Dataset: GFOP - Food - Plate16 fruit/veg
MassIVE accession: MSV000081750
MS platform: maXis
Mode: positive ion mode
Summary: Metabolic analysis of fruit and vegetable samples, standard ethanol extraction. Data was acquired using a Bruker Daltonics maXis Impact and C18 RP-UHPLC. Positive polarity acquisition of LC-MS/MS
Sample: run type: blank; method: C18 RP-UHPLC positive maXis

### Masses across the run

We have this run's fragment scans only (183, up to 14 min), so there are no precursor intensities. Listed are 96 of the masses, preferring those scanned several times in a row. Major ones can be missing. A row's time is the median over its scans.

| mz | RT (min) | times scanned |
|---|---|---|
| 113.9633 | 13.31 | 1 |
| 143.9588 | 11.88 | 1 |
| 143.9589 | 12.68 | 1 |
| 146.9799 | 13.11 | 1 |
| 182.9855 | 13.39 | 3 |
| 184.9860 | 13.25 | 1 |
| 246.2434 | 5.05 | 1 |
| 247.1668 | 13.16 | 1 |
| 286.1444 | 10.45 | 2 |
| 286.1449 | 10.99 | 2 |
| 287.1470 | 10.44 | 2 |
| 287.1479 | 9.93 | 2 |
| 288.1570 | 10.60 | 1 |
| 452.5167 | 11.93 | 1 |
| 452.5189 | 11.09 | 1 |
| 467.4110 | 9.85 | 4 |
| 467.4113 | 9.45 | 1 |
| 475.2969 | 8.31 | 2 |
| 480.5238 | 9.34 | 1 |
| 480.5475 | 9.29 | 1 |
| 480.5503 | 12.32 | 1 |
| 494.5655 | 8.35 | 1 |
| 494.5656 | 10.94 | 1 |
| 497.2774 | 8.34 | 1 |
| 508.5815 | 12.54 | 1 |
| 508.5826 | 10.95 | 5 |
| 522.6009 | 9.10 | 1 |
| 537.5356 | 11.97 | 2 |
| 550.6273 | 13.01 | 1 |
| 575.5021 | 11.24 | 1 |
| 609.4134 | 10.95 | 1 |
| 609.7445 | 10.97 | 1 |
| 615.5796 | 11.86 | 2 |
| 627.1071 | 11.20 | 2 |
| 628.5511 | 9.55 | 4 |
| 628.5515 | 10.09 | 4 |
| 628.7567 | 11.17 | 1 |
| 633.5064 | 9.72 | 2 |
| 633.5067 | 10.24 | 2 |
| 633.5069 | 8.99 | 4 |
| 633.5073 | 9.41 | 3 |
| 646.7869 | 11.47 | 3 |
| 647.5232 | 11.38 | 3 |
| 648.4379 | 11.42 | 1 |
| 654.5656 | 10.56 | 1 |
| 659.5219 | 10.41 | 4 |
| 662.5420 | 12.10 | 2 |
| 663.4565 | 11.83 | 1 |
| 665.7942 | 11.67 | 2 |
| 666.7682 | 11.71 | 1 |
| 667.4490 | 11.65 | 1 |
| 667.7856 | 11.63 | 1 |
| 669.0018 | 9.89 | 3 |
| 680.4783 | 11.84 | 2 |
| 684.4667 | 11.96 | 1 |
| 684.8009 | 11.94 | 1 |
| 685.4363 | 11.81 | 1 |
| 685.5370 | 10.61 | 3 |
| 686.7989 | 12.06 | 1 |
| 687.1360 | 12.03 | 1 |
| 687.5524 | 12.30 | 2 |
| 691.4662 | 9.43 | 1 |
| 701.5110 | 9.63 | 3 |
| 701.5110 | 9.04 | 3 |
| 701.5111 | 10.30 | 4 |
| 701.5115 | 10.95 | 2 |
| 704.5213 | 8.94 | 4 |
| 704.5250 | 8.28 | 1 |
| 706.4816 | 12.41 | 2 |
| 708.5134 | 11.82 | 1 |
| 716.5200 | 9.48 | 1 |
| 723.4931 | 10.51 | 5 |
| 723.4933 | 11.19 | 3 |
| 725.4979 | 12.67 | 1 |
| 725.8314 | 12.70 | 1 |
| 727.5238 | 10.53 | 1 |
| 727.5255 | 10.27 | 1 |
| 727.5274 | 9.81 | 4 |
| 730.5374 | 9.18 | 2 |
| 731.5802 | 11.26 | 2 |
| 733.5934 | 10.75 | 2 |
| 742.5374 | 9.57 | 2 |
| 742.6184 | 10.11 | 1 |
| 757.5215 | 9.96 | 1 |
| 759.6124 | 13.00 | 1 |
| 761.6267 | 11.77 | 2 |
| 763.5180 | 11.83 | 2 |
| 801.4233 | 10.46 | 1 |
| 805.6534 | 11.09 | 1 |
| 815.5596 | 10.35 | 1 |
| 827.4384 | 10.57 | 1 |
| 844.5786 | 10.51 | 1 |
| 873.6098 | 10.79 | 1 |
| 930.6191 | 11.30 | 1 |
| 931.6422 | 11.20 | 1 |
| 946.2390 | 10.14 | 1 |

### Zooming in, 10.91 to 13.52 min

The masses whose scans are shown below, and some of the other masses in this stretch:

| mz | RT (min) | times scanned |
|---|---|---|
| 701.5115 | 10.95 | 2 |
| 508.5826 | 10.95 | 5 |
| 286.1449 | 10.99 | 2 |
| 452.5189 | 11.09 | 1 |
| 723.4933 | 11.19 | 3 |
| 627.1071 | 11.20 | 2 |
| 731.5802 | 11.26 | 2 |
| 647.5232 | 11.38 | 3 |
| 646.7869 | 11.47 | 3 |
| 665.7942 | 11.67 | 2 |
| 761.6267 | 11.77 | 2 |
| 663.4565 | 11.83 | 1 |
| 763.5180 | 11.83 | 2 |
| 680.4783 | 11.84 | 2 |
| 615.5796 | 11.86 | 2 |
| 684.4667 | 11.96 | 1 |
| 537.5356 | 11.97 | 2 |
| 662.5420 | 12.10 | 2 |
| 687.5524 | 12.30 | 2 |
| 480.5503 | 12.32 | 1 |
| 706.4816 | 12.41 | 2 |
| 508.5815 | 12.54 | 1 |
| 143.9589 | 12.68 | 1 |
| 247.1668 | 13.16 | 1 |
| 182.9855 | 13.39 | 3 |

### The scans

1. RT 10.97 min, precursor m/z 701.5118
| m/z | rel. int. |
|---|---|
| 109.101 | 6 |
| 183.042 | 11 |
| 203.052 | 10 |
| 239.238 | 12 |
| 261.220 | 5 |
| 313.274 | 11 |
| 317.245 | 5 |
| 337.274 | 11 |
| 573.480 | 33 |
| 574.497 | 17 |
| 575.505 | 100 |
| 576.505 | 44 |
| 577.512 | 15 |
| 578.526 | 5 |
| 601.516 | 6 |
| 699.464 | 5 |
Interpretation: Tentatively 1-palmitoyl-2-linoleoyl-glycero-3-phosphoethanol, CCCCCC=CCC=CCCCCCCCC(=O)OC(COC(=O)CCCCCCCCCCCCCCC)COP(=O)(O)OCC or a related isomer (C39H73O8P, [M+H]+).
Peak assignments: 601.516 C39H69O4+; 575.505 C37H67O4+ loss of C2H7O4P; 574.497 C37H66O4+•; 337.274 C21H37O3+; 313.274 C19H37O3+; 261.220 C18H29O+; 239.238 C16H31O+; 183.042 C5H12O5P+; 109.101 C8H13+

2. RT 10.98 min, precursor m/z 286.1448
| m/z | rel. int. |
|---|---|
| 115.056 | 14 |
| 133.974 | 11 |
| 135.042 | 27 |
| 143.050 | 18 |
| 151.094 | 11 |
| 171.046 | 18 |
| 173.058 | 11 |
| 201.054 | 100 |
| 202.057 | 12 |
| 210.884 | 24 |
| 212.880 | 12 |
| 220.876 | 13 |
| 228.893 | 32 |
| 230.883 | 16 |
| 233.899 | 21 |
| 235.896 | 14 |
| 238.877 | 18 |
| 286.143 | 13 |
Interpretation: Tentative composition C17H20NO3+. A better scan would help confirm this. Some main peaks are unassigned, so the spectrum may be mixed.

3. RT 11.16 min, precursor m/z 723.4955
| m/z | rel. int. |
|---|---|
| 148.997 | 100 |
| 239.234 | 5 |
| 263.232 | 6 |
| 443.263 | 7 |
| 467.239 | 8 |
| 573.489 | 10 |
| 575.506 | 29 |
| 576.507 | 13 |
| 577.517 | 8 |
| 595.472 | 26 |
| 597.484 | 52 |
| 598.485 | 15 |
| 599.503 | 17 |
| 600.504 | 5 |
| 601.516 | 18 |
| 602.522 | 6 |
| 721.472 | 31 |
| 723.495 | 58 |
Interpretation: Tentative composition C41H72O8P+. A better scan would help confirm this.

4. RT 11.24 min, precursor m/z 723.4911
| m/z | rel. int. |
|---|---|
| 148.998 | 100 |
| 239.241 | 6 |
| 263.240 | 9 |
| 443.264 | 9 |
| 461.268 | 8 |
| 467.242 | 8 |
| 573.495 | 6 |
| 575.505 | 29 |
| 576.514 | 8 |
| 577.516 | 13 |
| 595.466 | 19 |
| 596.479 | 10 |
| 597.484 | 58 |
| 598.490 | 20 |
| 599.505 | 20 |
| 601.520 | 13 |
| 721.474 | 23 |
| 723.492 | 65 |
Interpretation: Tentatively CCCCCC=CCC=CCCCCCCCC(=O)OCC(COP(=O)(O)OCC)OC(=O)CCCCCCCCCCCCCCC or a related isomer (C39H73O8P, [M+Na]+). A better scan would help confirm this.
Peak assignments: 723.492 precursor; 575.505 C37H67O4+ loss of C2H6NaO4P; 461.268 C23H42O7P+; 148.998 C2H7NaO4P+

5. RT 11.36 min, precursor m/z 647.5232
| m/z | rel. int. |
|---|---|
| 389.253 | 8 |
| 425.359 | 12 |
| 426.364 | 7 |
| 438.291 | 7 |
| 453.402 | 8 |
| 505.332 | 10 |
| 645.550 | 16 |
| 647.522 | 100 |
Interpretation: Tentative composition C38H72NaO6+.

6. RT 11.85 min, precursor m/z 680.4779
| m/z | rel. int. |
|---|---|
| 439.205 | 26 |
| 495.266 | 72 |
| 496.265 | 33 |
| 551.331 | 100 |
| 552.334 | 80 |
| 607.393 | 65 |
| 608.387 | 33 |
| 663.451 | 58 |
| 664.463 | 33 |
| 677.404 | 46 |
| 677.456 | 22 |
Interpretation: Tentative composition C42H67NO4P+.
Peak assignments: 664.463 C42H65O4P+•; 663.451 C42H64O4P+ loss of NH3; 608.387 C37H55NO4P+ loss of C5H12; 607.393 C38H56O4P+ loss of C4H11N; 552.334 C34H49O4P+•; 551.331 C34H48O4P+ loss of C8H19N; 495.266 C30H40O4P+ loss of C12H27N; 439.205 C26H32O4P+

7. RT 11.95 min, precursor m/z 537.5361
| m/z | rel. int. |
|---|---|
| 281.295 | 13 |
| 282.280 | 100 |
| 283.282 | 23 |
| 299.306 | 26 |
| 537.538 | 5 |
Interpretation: Tentatively N-[2-(hexadecanoylamino)ethyl]hexadecanamide, CCCCCCCCCCCCCCCC(=O)NCCNC(=O)CCCCCCCCCCCCCCC or a related isomer (C34H68N2O2, [M+H]+).
Peak assignments: 537.538 precursor; 299.306 C18H39N2O+; 282.280 C18H36NO+; 281.295 C18H37N2+

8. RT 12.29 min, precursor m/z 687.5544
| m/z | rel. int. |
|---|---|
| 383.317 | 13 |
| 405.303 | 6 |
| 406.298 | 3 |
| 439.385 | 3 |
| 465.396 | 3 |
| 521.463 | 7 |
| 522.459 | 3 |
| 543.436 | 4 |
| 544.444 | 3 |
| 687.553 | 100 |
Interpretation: Ion C41H76NaO6+, likely [M+Na]+ of C41H76O6; structure open.
Peak assignments: 687.553 precursor; 543.436 C33H60NaO4+ loss of C8H16O2; 383.317 C23H43O4+

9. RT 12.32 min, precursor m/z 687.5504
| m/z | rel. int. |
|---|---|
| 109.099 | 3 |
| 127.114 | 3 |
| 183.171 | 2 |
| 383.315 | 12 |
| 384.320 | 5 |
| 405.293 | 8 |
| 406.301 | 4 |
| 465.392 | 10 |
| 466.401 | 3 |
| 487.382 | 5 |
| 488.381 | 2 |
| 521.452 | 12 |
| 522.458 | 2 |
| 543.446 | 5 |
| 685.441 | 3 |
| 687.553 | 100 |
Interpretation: Ion C41H76NaO6+, likely [M+Na]+ of C41H76O6; structure open. Likely class: Glycerolipids. A better scan would help confirm this.
Peak assignments: 687.553 precursor; 521.452 C31H62NaO4+ loss of C10H14O2; 383.315 C23H43O4+

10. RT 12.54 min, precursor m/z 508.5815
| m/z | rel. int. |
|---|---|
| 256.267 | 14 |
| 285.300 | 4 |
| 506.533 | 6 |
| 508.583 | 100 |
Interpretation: Tentative composition C35H74N+.

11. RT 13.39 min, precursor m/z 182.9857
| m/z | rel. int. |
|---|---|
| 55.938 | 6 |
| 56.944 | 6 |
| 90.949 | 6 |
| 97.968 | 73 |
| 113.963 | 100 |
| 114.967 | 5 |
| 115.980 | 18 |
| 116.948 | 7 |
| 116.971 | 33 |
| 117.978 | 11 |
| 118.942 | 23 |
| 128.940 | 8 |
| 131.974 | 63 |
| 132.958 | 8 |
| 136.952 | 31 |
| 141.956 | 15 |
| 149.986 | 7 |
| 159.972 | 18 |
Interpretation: Reads as inorganic or metal-containing ion.

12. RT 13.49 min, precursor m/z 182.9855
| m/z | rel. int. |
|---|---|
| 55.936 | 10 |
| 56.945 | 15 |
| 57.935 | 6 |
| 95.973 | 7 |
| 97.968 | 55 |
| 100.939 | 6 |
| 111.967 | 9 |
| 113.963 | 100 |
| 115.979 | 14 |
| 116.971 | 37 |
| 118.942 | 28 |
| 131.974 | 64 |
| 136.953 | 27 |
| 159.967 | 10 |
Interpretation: Reads as inorganic or metal-containing ion.

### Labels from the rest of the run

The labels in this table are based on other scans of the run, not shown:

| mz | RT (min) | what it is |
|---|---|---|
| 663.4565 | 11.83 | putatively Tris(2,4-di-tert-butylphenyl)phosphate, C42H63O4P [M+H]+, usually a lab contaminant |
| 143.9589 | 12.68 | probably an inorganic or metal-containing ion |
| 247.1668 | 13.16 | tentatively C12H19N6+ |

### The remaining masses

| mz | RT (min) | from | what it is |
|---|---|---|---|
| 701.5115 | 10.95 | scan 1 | tentatively 1-palmitoyl-2-linoleoyl-glycero-3-phosphoethanol or an isomer, C39H73O8P [M+H]+ |
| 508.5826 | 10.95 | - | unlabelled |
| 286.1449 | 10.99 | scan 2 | tentatively C17H20NO3+ (the spectrum may be mixed) |
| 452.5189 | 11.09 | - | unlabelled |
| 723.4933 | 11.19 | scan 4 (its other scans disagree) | tentatively CCCCCC=CCC=CCCCCCCCC(=O)OCC(COP(=O)(O)OCC)OC(=O)CCCCCCCCCCCCCCC or an isomer, C39H73O8P [M+Na]+ |
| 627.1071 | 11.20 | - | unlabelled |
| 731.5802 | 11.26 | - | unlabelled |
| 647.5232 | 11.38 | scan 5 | tentatively C38H72NaO6+ |
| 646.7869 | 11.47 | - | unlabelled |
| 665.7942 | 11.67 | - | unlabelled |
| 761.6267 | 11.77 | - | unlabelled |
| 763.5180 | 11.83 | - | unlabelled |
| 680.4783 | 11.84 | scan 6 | tentatively C42H67NO4P+ |
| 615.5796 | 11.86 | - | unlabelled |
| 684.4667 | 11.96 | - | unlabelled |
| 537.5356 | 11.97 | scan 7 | tentatively N-[2-(hexadecanoylamino)ethyl]hexadecanamide or an isomer, C34H68N2O2 [M+H]+, usually a lab contaminant |
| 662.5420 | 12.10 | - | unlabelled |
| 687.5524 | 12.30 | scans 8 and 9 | probably C41H76O6 [M+Na]+ |
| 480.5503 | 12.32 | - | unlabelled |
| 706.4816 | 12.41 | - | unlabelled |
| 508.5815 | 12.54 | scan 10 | tentatively C35H74N+ |
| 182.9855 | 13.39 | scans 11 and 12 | probably an inorganic or metal-containing ion |